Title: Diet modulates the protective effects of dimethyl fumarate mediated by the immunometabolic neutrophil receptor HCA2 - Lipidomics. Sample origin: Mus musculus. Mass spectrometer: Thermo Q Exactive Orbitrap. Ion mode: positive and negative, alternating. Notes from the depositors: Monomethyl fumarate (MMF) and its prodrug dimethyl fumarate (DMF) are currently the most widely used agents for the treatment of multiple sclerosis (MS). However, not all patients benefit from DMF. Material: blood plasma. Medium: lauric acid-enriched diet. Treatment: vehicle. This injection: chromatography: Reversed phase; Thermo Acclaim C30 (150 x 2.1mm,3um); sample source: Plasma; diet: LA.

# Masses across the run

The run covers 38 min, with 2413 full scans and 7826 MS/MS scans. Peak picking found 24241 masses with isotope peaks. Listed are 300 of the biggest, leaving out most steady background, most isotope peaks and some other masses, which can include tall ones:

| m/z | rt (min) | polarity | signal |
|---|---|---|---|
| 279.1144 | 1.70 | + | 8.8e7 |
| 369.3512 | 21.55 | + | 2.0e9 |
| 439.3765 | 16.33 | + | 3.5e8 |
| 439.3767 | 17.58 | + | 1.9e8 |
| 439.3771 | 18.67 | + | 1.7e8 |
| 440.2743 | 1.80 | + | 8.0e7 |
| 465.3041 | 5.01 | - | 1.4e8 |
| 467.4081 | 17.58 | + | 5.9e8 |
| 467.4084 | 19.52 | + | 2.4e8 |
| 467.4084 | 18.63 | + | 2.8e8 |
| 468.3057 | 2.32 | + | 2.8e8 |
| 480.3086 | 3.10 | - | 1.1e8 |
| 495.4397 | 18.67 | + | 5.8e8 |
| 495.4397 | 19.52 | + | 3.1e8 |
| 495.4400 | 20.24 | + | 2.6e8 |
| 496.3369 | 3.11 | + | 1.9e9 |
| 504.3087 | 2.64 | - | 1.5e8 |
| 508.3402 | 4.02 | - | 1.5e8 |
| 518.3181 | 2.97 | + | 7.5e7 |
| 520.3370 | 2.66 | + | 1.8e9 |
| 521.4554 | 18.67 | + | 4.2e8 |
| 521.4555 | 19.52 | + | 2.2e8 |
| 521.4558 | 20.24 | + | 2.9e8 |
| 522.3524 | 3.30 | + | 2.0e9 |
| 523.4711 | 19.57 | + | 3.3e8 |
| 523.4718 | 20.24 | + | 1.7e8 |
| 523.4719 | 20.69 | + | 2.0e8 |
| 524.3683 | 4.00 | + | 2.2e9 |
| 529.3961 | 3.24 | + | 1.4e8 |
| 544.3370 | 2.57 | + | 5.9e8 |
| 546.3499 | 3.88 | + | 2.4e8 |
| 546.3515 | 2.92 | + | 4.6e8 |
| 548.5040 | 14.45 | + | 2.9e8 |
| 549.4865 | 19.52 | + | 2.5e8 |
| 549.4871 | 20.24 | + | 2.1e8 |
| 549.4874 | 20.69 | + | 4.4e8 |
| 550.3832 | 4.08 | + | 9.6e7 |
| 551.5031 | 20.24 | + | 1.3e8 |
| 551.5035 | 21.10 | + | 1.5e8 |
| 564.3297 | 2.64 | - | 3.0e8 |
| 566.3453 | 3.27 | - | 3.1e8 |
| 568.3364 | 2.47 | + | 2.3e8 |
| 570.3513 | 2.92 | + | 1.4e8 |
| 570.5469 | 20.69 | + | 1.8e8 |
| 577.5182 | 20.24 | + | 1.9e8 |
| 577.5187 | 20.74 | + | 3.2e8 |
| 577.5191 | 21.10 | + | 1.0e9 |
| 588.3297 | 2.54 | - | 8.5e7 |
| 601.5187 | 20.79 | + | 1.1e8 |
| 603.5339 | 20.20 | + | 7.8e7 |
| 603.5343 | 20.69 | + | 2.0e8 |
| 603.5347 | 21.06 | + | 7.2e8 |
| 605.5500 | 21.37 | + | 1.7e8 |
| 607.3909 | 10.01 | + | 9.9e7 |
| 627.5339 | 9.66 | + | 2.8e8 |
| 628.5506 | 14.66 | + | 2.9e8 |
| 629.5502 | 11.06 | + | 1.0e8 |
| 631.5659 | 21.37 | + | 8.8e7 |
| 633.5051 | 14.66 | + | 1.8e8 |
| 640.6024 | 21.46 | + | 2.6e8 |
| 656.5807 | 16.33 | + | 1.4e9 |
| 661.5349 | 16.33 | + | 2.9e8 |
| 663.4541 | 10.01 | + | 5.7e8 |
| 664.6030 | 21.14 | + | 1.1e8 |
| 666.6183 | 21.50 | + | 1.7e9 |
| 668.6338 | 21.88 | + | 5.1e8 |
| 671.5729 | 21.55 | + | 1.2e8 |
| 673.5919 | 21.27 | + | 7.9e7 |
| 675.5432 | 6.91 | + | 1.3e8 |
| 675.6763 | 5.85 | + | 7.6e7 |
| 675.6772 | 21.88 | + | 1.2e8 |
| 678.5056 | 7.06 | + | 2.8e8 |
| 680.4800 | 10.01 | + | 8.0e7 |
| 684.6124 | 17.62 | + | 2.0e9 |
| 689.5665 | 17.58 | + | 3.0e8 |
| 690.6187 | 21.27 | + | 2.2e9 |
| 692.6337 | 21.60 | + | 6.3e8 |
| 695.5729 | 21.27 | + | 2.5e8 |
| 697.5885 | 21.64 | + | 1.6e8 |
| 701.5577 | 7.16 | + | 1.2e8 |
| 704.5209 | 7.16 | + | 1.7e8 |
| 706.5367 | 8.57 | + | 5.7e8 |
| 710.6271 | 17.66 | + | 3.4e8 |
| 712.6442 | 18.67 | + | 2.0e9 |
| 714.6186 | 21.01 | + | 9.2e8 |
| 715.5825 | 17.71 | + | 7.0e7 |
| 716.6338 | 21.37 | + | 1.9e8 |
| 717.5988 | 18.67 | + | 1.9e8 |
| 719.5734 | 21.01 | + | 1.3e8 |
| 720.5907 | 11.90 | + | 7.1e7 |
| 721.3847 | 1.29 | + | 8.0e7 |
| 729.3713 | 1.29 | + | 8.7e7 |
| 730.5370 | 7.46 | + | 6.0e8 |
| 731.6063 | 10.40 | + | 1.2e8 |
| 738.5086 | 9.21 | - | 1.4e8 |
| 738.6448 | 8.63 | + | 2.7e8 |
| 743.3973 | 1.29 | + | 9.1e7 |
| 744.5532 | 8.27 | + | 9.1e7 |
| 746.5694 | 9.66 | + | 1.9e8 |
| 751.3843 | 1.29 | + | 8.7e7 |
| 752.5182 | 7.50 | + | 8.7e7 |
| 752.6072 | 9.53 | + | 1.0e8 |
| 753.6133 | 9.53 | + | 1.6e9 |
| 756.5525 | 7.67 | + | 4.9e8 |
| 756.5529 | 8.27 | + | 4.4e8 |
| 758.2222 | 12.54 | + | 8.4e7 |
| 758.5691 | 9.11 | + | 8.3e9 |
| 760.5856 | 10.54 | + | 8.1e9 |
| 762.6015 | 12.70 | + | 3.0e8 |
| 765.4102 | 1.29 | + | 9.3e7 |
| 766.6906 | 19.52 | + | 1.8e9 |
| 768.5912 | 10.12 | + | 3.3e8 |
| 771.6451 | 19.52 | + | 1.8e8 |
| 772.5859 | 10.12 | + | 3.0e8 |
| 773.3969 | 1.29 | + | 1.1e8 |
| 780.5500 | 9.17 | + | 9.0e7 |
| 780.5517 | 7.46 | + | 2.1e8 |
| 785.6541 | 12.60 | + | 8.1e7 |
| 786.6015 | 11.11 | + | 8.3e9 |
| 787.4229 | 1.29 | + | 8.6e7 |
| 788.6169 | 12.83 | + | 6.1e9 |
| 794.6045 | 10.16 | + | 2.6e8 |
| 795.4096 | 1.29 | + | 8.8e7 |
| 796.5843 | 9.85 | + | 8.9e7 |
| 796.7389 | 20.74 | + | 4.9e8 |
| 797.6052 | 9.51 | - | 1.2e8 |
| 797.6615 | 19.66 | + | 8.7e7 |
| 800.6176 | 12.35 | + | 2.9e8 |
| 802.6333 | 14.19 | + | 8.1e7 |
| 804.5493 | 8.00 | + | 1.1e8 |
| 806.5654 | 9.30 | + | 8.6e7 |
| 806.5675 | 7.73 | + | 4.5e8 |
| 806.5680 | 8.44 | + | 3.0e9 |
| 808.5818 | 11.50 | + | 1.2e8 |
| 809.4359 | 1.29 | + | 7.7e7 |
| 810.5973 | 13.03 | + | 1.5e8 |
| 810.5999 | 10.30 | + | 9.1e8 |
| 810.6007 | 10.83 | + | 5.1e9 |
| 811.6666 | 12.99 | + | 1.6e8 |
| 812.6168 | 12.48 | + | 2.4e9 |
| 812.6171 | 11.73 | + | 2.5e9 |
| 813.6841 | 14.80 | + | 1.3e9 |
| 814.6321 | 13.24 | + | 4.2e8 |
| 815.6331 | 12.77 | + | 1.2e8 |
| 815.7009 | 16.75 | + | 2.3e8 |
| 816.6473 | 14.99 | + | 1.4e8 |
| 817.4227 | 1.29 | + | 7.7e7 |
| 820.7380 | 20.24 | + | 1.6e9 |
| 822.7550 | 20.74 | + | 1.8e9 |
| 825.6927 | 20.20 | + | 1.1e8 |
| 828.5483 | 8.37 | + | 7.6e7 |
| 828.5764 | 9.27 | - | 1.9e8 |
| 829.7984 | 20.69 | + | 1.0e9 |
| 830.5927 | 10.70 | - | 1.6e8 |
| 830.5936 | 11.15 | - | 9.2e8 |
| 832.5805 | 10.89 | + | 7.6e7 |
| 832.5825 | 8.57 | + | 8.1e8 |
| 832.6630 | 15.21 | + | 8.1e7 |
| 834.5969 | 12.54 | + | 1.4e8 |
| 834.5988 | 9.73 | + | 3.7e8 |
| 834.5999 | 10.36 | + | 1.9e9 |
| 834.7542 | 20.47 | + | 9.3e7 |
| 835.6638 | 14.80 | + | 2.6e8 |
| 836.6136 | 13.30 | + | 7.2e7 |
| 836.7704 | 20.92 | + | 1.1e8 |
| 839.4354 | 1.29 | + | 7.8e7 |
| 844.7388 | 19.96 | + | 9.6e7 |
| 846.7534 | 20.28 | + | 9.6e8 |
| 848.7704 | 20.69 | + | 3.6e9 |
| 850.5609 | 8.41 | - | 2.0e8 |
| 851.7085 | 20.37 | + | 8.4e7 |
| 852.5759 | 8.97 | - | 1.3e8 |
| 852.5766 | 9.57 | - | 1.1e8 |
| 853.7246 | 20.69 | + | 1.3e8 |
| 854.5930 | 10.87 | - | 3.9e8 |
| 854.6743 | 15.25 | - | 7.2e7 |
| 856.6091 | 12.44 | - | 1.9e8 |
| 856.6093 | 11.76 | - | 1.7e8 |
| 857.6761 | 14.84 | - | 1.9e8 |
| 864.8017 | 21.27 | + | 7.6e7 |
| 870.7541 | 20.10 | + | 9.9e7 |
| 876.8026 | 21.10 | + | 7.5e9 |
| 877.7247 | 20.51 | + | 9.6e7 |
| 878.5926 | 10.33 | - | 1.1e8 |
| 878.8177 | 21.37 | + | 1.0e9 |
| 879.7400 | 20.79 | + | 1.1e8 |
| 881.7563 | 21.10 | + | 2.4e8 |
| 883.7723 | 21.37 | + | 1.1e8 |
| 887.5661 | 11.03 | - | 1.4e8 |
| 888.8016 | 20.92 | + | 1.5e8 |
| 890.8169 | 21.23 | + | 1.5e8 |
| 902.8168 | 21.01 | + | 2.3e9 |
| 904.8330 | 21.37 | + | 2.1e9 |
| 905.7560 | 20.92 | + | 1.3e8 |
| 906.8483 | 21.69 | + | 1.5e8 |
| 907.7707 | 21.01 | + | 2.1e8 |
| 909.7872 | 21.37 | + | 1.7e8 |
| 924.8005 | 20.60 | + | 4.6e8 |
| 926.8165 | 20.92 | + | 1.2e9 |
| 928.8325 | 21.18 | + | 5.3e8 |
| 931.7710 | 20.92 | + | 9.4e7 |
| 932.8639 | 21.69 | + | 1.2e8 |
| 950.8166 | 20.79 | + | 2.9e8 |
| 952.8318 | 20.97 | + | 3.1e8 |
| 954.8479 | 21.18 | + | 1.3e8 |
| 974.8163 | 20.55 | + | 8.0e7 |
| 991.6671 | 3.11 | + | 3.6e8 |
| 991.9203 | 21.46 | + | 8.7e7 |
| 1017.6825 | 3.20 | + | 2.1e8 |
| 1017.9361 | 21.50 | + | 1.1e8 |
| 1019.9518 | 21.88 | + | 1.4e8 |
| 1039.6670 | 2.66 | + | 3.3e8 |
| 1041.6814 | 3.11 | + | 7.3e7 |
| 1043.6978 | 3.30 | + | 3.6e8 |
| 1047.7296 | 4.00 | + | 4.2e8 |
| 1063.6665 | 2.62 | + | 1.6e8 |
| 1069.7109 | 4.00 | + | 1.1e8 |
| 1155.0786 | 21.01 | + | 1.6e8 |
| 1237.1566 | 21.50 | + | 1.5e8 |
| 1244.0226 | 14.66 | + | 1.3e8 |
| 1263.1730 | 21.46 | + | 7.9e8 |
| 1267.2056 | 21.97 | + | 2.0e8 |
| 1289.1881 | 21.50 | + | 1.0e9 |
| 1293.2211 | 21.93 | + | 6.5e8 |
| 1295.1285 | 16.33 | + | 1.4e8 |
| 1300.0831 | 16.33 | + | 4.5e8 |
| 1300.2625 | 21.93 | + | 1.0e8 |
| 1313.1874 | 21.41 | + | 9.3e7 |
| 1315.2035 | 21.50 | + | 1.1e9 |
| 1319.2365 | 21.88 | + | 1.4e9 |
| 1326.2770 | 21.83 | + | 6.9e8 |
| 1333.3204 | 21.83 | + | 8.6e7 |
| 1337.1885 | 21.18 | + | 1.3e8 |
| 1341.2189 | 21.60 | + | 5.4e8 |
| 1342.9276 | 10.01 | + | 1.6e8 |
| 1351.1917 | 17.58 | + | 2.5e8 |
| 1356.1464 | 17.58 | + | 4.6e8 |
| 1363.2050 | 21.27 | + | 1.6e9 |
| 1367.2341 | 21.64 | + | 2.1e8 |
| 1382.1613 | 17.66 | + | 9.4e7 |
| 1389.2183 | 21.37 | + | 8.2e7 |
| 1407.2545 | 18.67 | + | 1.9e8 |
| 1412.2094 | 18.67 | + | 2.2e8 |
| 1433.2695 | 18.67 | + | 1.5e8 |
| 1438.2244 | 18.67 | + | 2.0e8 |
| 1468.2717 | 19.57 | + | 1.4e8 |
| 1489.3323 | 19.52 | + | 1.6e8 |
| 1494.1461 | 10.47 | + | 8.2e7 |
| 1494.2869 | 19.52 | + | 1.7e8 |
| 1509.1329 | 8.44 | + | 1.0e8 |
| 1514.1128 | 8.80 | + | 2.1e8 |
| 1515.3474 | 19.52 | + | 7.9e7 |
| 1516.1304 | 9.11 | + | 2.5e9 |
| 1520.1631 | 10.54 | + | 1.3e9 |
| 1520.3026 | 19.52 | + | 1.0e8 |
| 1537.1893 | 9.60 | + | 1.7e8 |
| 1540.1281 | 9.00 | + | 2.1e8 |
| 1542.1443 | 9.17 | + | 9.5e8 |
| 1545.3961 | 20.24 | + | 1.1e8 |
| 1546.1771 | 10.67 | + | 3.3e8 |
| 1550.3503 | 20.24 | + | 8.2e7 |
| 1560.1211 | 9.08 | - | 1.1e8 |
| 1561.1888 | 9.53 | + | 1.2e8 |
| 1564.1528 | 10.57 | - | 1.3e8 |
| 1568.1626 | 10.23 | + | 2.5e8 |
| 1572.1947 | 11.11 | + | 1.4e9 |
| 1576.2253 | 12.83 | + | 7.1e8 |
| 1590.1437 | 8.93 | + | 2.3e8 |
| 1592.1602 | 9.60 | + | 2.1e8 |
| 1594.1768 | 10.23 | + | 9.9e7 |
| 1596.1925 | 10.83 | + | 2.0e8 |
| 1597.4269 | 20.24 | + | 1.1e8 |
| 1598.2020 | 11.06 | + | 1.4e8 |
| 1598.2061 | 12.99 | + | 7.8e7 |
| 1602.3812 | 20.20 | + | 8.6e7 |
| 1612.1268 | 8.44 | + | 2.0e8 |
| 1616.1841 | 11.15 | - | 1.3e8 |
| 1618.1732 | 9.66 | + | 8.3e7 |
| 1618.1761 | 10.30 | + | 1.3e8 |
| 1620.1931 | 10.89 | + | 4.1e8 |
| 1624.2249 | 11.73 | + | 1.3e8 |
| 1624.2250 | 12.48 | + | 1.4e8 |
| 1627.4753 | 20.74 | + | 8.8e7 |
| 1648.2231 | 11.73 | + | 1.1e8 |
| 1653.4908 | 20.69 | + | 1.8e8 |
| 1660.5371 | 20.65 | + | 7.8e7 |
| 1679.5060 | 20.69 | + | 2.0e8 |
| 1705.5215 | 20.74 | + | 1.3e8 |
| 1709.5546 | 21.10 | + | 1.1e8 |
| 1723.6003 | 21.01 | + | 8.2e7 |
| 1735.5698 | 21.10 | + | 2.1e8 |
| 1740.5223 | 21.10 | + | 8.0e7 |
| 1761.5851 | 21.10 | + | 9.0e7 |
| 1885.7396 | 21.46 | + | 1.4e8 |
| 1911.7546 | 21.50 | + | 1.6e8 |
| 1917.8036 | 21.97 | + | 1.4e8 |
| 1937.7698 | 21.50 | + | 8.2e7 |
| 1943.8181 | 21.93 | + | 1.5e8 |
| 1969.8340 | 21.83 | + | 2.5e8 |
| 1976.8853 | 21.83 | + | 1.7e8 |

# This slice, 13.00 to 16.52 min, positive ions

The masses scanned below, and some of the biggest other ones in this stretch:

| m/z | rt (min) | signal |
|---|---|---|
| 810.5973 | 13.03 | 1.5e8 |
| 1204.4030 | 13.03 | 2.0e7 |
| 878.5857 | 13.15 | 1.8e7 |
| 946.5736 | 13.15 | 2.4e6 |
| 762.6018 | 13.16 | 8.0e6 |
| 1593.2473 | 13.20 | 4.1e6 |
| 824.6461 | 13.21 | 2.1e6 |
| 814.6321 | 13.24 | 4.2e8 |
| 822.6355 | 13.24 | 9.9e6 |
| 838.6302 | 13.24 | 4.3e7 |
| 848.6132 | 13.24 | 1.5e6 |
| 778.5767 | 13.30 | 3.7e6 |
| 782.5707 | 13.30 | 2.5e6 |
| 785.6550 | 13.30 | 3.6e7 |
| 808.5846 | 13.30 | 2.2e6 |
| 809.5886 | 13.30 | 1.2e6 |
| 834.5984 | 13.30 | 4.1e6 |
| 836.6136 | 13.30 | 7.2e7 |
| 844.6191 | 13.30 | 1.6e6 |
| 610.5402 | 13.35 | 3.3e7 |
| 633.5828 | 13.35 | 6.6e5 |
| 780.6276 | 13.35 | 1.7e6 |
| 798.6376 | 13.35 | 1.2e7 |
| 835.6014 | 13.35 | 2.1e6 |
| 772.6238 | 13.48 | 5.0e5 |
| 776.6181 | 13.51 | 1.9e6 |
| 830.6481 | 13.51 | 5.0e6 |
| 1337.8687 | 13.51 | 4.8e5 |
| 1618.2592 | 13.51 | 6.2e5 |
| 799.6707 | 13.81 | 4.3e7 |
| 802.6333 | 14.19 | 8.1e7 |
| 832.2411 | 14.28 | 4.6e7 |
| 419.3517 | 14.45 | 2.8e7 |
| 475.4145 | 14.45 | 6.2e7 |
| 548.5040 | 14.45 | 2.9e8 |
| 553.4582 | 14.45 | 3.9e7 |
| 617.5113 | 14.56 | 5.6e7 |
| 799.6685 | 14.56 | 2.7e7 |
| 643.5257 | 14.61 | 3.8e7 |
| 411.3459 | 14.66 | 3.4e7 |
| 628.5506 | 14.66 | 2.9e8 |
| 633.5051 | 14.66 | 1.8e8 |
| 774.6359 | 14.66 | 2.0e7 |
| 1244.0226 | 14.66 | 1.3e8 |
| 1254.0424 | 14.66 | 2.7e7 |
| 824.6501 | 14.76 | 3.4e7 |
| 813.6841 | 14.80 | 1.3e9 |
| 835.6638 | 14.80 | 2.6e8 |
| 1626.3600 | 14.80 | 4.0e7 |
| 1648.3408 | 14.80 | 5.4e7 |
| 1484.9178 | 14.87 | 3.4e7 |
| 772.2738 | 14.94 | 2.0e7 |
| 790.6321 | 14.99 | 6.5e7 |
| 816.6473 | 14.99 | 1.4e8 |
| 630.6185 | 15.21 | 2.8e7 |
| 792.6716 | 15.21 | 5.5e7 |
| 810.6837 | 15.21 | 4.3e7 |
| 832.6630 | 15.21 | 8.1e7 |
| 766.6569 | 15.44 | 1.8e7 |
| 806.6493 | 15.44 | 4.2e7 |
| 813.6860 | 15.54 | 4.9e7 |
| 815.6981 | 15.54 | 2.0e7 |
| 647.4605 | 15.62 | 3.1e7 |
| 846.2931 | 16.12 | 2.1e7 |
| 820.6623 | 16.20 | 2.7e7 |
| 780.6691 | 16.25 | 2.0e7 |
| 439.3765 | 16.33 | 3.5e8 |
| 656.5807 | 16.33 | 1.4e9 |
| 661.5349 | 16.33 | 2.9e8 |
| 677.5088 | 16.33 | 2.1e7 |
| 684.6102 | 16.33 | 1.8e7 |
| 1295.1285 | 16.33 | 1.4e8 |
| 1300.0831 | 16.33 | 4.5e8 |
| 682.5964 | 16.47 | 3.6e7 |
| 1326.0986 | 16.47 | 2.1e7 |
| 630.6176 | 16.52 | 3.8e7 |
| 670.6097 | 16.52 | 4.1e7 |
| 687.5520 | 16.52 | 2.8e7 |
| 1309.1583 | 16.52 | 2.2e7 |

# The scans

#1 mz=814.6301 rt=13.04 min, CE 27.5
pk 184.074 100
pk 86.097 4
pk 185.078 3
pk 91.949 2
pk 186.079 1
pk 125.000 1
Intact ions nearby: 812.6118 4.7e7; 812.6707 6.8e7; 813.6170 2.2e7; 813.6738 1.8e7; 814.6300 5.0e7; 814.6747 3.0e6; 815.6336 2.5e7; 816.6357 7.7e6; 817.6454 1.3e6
Fragments are those of a phosphatidylcholine. Mass fits PC 38:2, C46H88NO8P, as [M+H]+.
Fragment ions:
  86.097 = C5H12N+
  184.074 = C5H15NO4P+

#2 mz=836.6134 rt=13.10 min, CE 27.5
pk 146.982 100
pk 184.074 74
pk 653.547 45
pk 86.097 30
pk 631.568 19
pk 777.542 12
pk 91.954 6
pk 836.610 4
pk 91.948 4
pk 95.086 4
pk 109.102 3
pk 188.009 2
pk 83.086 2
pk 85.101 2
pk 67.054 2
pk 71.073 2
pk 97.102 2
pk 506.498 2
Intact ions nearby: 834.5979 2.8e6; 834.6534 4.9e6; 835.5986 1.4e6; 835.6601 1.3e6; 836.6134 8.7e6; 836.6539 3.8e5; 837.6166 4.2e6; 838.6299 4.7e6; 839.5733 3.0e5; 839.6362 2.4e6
Comes out with scan 1, and the two masses fit one molecule, C46H88NO8P, as [M+H]+ there and [M+Na]+ here. The ion is then C46H88NNaO8P+.
Fragment ions:
  86.097 = C5H12N+
  146.982 = C2H5NaO4P+
  777.542 = C43H79NaO8P+
  836.610 = precursor

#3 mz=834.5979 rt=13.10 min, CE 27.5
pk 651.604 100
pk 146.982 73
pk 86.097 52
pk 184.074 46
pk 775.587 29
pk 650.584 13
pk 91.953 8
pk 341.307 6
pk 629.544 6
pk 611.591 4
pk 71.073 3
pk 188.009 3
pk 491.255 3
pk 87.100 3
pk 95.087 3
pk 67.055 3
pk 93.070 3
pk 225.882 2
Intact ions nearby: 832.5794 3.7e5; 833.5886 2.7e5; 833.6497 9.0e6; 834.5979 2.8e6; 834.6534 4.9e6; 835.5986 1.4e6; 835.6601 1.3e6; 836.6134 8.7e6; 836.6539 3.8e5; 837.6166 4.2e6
A weak lead: PC 40:6, C48H84NO8P, [M+H]+. (p = 0.64) The spectrum may be mixed.
Fragment ions:
  86.097 = C5H12N+
  184.074 = C5H15NO4P+
  341.307 = C21H41O3+

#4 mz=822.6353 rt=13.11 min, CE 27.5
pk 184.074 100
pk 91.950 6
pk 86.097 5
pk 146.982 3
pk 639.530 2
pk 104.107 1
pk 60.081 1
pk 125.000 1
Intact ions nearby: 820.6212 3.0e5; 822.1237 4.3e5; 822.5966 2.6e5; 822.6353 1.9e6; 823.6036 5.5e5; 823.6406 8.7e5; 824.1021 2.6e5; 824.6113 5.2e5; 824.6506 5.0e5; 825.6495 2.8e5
Likely formula C48H88NO7P ([M+H]+, ion C48H89NO7P+). (p = 0.99). Likely class: Glycerophospholipids.
Fragment ions:
  86.097 = C5H12N+
  184.074 = C5H15NO4P+

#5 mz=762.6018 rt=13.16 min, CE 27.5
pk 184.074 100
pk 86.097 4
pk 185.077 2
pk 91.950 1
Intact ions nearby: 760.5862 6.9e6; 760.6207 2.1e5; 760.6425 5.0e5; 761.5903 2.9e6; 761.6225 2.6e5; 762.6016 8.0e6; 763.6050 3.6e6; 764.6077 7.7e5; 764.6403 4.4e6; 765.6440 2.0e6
Likely formula C42H84NO8P ([M+H]+, ion C42H85NO8P+). (p = 1.00). Likely class: Glycerophospholipids.
Fragment ions:
  184.074 = C5H15NO4P+

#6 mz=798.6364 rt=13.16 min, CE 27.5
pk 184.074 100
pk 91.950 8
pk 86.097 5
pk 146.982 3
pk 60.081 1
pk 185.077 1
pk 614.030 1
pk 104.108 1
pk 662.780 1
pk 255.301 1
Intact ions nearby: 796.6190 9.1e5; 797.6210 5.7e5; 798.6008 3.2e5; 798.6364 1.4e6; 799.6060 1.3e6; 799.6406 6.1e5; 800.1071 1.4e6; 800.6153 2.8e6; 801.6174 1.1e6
Likely formula C46H88NO7P ([M+H]+, ion C46H89NO7P+). (p = 0.98). Likely class: Glycerophospholipids.
Fragment ions:
  86.097 = C5H12N+
  184.074 = C5H15NO4P+

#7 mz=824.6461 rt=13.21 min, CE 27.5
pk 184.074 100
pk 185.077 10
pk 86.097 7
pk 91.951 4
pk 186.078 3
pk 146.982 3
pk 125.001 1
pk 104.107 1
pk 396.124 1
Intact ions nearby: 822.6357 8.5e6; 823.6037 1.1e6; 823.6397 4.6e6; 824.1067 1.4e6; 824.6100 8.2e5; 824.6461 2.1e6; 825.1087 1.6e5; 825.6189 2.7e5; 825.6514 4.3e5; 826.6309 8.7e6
[M+H]+ of PC O-40:4, C48H90NO7P. (p = 0.93).
Fragment ions:
  86.097 = C5H12N+
  184.074 = C5H15NO4P+

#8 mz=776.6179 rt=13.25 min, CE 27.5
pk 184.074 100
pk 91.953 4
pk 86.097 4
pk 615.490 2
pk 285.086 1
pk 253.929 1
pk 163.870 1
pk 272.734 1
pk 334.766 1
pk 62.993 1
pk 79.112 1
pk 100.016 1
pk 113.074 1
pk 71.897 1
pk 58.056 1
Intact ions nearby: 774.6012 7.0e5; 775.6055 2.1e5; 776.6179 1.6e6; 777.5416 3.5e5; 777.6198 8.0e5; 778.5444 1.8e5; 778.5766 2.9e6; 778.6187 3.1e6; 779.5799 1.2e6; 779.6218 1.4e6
Level 3: PC 35:0 | C43H86NO8P | [M+H]+. Only the total of carbons and double bonds is known.
Fragment ions:
  184.074 = C5H15NO4P+

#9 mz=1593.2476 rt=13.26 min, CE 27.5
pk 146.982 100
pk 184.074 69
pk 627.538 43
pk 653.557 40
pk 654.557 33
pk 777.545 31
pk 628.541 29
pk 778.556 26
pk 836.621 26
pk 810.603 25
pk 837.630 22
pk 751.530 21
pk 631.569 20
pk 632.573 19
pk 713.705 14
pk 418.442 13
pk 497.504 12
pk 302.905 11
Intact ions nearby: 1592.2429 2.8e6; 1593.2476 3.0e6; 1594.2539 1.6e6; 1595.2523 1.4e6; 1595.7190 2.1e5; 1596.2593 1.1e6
Ion formula C88H176N3O16P2+; adduct and structure open. This ion alone may not settle the call. Much of the strong signal is not assigned to this ion.

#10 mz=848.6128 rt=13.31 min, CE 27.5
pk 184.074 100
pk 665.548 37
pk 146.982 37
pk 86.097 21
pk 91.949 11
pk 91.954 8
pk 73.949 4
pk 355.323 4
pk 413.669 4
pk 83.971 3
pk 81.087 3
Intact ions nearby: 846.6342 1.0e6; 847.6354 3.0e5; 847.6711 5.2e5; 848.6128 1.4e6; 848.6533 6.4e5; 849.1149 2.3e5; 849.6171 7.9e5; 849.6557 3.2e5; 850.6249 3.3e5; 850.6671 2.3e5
Best ion formula, uncertain: C49H87NO8P+.
Fragment ions:
  86.097 = C5H12N+
  184.074 = C5H15NO4P+
  355.323 = C22H43O3+

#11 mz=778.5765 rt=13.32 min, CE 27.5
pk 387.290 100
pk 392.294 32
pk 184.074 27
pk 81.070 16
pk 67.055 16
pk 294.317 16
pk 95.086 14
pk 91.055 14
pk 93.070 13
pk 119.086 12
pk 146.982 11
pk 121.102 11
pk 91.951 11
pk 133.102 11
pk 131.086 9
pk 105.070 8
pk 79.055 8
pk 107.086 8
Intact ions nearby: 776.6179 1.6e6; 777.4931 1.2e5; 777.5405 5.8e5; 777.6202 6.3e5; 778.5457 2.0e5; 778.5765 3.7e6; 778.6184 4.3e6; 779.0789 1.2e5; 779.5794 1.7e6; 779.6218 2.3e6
Ion formula C45H81NO7P+; adduct and structure open. (p = 1.00). Likely class: Glycerophospholipids.
Fragment ions:
  67.055 = C5H7+
  79.055 = C6H7+
  81.070 = C6H9+
  91.055 = C7H7+
  93.070 = C7H9+
  95.086 = C7H11+
  105.070 = C8H9+
  107.086 = C8H11+
  119.086 = C9H11+
  121.102 = C9H13+
  131.086 = C10H11+
  133.102 = C10H13+
  184.074 = C5H15NO4P+
  294.317 = C20H40N+
  387.290 = C25H39O3+

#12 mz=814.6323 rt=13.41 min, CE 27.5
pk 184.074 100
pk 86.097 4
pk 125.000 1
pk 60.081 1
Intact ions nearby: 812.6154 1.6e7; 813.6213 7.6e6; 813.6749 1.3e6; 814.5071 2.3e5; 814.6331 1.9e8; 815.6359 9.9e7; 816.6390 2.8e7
Likely formula C46H88NO8P ([M+H]+, ion C46H89NO8P+). (p = 1.00). Likely class: Glycerophospholipids.
Fragment ions:
  184.074 = C5H15NO4P+

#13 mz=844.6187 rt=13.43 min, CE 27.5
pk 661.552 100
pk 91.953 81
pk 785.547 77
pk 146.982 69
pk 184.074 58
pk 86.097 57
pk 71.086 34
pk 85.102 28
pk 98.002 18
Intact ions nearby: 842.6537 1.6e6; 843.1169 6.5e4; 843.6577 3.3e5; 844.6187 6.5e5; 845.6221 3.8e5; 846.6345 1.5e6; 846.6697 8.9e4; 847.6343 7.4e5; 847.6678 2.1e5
This mass peaks at the same time as that of scan 4, and the two masses fit one molecule, C48H88NO7P, as [M+H]+ there and [M+Na]+ here. Probably PC O-40:5, C48H88NO7P, as [M+Na]+. (p = 0.89).
Fragment ions:
  71.086 = C5H11+
  85.102 = C6H13+
  86.097 = C5H12N+
  146.982 = C2H5NaO4P+
  785.547 = C45H79NaO7P+

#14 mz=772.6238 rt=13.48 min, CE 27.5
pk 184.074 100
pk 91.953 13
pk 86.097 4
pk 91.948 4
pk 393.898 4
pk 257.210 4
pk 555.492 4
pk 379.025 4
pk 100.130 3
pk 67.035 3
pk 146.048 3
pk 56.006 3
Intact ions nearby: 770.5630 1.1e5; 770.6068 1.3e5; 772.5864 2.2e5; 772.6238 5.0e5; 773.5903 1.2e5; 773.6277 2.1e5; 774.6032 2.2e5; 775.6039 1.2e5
Level 3: PC O-36:2 | C44H86NO7P | [M+H]+.
Fragment ions:
  86.097 = C5H12N+
  184.074 = C5H15NO4P+

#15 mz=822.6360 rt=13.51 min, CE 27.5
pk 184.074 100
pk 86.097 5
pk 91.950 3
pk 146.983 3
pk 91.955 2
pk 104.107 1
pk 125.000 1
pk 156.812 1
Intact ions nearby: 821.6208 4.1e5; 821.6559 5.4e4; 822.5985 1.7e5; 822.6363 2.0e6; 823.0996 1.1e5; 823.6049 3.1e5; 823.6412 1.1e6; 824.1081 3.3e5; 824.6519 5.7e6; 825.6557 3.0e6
Appears at about the same time as scan 13, and together they fit one molecule, C48H88NO7P, as [M+Na]+ there and [M+H]+ here. So this ion is probably C48H89NO7P+.
Fragment ions:
  86.097 = C5H12N+
  184.074 = C5H15NO4P+

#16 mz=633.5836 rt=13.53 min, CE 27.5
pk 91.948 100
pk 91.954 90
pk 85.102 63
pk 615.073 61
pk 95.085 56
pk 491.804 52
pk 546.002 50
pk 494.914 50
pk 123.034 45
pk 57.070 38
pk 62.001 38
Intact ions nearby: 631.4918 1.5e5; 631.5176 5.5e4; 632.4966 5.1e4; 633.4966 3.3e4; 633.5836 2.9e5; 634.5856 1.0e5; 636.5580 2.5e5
Best ion formula, uncertain: C41H77O4+. A better scan would help confirm this. Much of the strong signal is not assigned to this ion.

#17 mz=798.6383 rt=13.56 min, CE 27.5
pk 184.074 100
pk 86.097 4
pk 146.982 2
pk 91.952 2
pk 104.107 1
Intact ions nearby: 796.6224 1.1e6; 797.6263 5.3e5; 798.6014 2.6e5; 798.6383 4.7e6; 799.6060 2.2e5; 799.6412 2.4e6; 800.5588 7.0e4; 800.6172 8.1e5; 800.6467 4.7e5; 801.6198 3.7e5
Likely formula C46H88NO7P ([M+H]+, ion C46H89NO7P+). (p = 0.99). Likely class: Glycerophospholipids.
Fragment ions:
  184.074 = C5H15NO4P+

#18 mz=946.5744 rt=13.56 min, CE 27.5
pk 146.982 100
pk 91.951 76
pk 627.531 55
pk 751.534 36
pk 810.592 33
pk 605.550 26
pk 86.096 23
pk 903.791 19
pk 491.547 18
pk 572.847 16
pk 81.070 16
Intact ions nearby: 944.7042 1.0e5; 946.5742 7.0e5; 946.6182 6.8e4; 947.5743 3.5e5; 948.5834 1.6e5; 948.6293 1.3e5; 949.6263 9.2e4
Fragments with one fitting formula: 86.096 C5H12N+, 81.070 C6H9+. Possible markers: 86.096 (leucine or isoleucine immonium).

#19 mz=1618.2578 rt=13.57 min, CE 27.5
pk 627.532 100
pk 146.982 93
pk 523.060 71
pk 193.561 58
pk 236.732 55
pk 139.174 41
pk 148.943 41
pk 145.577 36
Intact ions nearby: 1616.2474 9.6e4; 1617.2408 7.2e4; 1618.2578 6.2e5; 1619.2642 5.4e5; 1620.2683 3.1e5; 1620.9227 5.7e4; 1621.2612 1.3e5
Ion formula C92H176N2NaO14P2+; adduct and structure open. This ion alone may not settle the call. Much of the strong signal is not assigned to this ion.

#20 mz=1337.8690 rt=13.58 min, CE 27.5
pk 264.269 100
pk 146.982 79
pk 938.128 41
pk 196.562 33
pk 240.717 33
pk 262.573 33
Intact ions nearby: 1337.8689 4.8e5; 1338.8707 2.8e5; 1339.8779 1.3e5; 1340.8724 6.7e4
Best ion formula, uncertain: C68H125N2O23+. Much of the strong signal is not assigned to this ion.

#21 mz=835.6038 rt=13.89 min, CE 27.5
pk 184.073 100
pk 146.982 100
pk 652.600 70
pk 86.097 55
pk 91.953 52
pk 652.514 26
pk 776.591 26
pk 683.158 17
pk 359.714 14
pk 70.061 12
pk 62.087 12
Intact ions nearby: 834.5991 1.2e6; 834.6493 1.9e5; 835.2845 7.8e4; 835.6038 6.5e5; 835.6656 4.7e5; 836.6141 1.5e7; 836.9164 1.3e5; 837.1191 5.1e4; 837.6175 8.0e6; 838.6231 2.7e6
Best ion formula, uncertain: C48H85NO8P+. The selected precursor is its M+1 isotope peak.

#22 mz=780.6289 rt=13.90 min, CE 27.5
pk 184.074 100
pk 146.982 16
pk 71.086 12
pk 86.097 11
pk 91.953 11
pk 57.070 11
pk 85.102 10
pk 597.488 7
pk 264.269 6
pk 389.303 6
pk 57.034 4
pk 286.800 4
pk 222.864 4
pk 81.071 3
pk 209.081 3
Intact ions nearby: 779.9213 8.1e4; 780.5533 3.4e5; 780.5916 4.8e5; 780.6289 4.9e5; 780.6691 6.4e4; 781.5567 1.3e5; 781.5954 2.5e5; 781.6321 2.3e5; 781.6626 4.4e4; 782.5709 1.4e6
Fragments with one fitting formula: 86.097 C5H12N+, 85.102 C6H13+, 71.086 C5H11+, 57.070 C4H9+. The spectrum may be mixed.

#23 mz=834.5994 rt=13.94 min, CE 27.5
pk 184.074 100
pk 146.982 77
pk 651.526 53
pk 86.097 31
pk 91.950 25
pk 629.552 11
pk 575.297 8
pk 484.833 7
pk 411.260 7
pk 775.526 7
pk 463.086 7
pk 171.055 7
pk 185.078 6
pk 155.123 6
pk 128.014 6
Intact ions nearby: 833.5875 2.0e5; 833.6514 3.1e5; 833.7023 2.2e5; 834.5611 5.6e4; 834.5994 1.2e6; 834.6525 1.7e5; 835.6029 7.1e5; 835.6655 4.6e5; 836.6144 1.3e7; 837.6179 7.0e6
Best ion formula, uncertain: C46H86NNaO8P+. (p = 0.63). Likely class: Glycerophospholipids.
Fragment ions:
  86.097 = C5H12N+
  146.982 = C2H5NaO4P+
  775.526 = C43H77NaO8P+

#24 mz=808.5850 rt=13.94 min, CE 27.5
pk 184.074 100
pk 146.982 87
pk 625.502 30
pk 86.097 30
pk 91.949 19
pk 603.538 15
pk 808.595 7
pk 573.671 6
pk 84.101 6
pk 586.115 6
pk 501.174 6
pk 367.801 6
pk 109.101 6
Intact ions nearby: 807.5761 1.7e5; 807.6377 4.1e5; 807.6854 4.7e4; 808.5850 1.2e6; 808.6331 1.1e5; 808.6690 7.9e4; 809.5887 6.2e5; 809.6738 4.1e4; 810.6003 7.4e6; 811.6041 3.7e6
Best ion formula, uncertain: C44H84NNaO8P+. (p = 0.75). Likely class: Glycerophospholipids. A better scan would help confirm this.
Fragment ions:
  86.097 = C5H12N+
  109.101 = C8H13+
  146.982 = C2H5NaO4P+
  808.595 = precursor

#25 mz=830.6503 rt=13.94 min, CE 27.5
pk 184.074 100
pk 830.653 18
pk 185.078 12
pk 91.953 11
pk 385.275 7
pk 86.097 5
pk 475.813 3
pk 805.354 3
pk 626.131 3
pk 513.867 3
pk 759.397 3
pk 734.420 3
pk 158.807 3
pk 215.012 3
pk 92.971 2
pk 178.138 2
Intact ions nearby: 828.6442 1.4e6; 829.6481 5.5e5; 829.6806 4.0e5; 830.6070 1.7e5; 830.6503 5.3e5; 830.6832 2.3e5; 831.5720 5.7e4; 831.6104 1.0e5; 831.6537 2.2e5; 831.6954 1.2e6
Best ion formula, uncertain: C47H91NO8P+.

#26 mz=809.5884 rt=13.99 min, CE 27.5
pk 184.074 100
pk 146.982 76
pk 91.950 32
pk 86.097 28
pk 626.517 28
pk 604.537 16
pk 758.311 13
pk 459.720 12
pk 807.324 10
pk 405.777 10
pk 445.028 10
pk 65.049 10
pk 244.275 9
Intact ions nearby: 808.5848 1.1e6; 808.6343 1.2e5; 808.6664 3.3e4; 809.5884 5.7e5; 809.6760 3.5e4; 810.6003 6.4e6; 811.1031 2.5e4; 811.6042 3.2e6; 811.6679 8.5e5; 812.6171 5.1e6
Best ion formula, uncertain: C44H84NNaO8P+. (p = 0.68) Likely class: Glycerophospholipids. The selected precursor is its M+1 isotope peak.

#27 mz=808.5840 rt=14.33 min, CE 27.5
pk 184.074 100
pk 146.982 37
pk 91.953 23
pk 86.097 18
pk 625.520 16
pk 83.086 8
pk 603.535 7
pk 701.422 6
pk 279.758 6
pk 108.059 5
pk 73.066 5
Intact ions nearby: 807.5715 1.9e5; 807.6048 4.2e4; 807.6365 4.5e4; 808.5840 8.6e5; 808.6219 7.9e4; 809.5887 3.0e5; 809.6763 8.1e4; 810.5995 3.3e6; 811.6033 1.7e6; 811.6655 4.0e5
Ion formula C46H83NO8P+; adduct and structure open. (p = 0.96). Likely class: Glycerophospholipids. A better scan would help confirm this.
Fragment ions:
  73.066 = C4H9O+
  83.086 = C6H11+
  86.097 = C5H12N+
  184.074 = C5H15NO4P+
  603.535 = C39H71O4+

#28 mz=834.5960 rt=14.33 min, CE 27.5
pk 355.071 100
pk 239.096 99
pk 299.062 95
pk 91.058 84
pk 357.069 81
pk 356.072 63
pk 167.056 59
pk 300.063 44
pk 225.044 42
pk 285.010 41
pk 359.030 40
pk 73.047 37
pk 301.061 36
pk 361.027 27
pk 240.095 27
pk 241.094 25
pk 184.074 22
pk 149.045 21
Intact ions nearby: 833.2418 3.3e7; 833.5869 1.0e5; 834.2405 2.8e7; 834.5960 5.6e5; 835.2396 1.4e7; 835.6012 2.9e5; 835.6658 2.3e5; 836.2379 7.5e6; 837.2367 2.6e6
Best ion formula, uncertain: C48H85NO8P+. A better scan would help confirm this. The spectrum may be mixed.

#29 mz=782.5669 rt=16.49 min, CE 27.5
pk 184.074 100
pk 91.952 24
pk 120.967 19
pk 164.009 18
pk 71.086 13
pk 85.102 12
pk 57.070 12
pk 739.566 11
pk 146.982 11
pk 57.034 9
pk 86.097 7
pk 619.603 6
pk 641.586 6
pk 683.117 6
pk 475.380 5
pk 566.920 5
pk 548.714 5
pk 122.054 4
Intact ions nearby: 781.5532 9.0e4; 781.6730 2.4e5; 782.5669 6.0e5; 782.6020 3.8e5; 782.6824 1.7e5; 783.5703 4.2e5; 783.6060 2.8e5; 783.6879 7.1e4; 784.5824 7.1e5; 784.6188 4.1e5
A weak lead: PC 36:4, C44H80NO8P, [M+H]+. (p = 0.57).
Fragment ions:
  57.034 = C3H5O+
  57.070 = C4H9+
  71.086 = C5H11+
  85.102 = C6H13+
  86.097 = C5H12N+
  184.074 = C5H15NO4P+
  475.380 = C30H51O4+
  619.603 = C41H79O3+
  641.586 = C43H77O3+
  739.566 = C43H80O7P+

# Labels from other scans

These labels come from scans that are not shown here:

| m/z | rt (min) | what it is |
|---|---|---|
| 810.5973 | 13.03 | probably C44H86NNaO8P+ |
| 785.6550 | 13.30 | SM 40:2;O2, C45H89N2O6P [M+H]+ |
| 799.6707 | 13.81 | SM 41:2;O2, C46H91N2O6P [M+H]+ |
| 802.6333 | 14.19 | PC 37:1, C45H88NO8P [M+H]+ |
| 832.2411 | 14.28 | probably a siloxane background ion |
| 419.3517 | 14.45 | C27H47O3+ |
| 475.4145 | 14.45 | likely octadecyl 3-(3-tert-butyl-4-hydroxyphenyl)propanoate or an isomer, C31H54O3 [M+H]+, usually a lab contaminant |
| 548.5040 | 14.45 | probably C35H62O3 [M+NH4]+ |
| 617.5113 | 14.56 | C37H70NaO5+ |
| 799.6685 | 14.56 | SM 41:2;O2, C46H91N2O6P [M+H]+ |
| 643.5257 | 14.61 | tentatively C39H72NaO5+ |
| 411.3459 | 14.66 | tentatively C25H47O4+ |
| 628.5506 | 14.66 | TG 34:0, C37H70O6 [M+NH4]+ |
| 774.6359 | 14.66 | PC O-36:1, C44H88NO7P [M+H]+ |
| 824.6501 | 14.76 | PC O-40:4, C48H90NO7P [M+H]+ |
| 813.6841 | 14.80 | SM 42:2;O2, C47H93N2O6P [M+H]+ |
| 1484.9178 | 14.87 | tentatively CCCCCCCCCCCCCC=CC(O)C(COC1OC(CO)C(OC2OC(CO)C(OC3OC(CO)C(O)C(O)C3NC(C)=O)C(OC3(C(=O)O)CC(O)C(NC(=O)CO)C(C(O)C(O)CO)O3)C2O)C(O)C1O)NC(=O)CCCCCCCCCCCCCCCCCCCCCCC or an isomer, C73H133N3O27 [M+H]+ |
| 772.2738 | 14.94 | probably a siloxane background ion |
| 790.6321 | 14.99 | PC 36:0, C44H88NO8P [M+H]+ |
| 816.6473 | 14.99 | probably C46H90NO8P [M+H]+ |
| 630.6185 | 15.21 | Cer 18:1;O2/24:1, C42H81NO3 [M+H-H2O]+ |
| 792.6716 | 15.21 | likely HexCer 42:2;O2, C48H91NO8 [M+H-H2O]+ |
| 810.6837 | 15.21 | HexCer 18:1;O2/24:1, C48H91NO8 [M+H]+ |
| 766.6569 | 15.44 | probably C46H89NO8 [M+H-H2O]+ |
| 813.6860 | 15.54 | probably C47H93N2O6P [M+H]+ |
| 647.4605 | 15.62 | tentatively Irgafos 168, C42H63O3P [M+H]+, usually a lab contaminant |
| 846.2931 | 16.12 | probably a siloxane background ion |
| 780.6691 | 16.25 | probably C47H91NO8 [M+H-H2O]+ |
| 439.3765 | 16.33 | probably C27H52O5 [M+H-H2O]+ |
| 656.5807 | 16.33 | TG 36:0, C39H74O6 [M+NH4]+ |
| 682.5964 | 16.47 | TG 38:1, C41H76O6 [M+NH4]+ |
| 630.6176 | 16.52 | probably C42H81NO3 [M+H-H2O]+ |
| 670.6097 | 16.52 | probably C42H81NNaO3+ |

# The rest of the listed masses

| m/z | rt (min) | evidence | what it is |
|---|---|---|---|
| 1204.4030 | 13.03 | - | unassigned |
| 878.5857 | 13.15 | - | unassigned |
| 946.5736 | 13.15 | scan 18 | unassigned |
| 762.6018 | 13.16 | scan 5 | probably C42H84NO8P [M+H]+ |
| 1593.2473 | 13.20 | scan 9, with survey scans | probably an isotope peak of 1592.2446, and not the ion that its scan alone suggests |
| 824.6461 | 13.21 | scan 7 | PC O-40:4, C48H90NO7P [M+H]+ |
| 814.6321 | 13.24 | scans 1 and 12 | PC 38:2, C46H88NO8P [M+H]+ |
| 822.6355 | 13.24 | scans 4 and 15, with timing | probably [M+H]+ of the molecule that gives 844.6191 (likely PC O-40:5) |
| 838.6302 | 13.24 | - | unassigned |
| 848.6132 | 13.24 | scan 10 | tentatively C49H87NO8P+ |
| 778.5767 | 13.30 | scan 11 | C45H81NO7P+ |
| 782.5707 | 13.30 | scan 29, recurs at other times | tentatively PC 36:4, C44H80NO8P [M+H]+ (perhaps background, or a peak's tail) |
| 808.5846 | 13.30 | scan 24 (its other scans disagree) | tentatively C44H84NNaO8P+ |
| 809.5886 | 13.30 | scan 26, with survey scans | probably an isotope peak of 808.5846 |
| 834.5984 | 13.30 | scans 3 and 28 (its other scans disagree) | tentatively PC 40:6, C48H84NO8P [M+H]+ (the spectrum may be mixed) |
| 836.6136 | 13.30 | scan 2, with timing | probably [M+Na]+ of the molecule that gives 814.6321 (PC 38:2) |
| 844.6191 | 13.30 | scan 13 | likely PC O-40:5, C48H88NO7P [M+Na]+ |
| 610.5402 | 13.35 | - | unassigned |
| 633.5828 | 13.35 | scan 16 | tentatively C41H77O4+ (the spectrum may be mixed) |
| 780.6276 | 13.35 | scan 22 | unassigned |
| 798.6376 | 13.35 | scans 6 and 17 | probably C46H88NO7P [M+H]+ |
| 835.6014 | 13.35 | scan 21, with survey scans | probably an isotope peak of 834.5984 |
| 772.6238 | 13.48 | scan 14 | PC O-36:2, C44H86NO7P [M+H]+ |
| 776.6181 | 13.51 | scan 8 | PC 35:0, C43H86NO8P [M+H]+ |
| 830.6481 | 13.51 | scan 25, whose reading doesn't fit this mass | unassigned |
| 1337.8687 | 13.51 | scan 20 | tentatively C68H125N2O23+ (the spectrum may be mixed) |
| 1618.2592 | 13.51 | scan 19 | probably C92H176N2NaO14P2+ (the spectrum may be mixed) |
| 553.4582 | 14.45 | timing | probably [M+Na]+ of the molecule that gives 548.5040 (C35H62O3) |
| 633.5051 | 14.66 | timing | probably [M+Na]+ of the molecule that gives 628.5506 (TG 34:0) |
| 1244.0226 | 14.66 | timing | probably [2M+Na]+ of the molecule that gives 628.5506 (TG 34:0) |
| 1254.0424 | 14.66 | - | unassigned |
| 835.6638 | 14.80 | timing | probably [M+Na]+ of the molecule that gives 813.6841 (SM 42:2;O2) |
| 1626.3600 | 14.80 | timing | probably [2M+H]+ of the molecule that gives 813.6841 (SM 42:2;O2) |
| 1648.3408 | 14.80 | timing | probably [2M+Na]+ of the molecule that gives 813.6841 (SM 42:2;O2) |
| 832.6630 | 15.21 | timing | probably [M+Na]+ of the molecule that gives 810.6837 (HexCer 18:1;O2/24:1) |
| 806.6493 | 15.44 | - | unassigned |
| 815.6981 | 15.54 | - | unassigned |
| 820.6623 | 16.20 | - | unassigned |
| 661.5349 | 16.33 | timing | probably [M+Na]+ of the molecule that gives 656.5807 (TG 36:0) |
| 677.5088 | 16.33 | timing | probably [M+K]+ of the molecule that gives 656.5807 (TG 36:0) |
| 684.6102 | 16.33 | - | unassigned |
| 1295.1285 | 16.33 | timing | probably [2M+NH4]+ of the molecule that gives 656.5807 (TG 36:0) |
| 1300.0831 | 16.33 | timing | probably [2M+Na]+ of the molecule that gives 656.5807 (TG 36:0) |
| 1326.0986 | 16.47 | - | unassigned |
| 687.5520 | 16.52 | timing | probably [M+Na]+ of the molecule that gives 682.5964 (TG 38:1) |
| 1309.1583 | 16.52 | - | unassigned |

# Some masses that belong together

- At 13.24 min, 2 masses probably come from one molecule, PC 38:2 (C46H88NO8P): 814.6321 [M+H]+ and 836.6136 [M+Na]+.
- At 13.30 min, 2 masses probably come from one molecule, likely PC O-40:5 (C48H88NO7P): 844.6191 [M+Na]+ and 822.6355 [M+H]+.
- At 14.45 min, 2 masses probably come from one molecule, C35H62O3: 548.5040 [M+NH4]+ and 553.4582 [M+Na]+.
- At 14.66 min, 3 masses probably come from one molecule, TG 34:0 (C37H70O6): 628.5506 [M+NH4]+, 633.5051 [M+Na]+ and 1244.0226 [2M+Na]+.
- At 14.80 min, 4 masses probably come from one molecule, SM 42:2;O2 (C47H93N2O6P): 813.6841 [M+H]+, 835.6638 [M+Na]+, 1626.3600 [2M+H]+ and 1648.3408 [2M+Na]+.
- At 15.21 min, 2 masses probably come from one molecule, HexCer 18:1;O2/24:1 (C48H91NO8): 810.6837 [M+H]+ and 832.6630 [M+Na]+.
- At 16.33 min, 5 masses probably come from one molecule, TG 36:0 (C39H74O6): 656.5807 [M+NH4]+, 661.5349 [M+Na]+, 677.5088 [M+K]+, 1300.0831 [2M+Na]+ and 1295.1285 [2M+NH4]+.
- At 16.47 min, 2 masses probably come from one molecule, TG 38:1 (C41H76O6): 682.5964 [M+NH4]+ and 687.5520 [M+Na]+.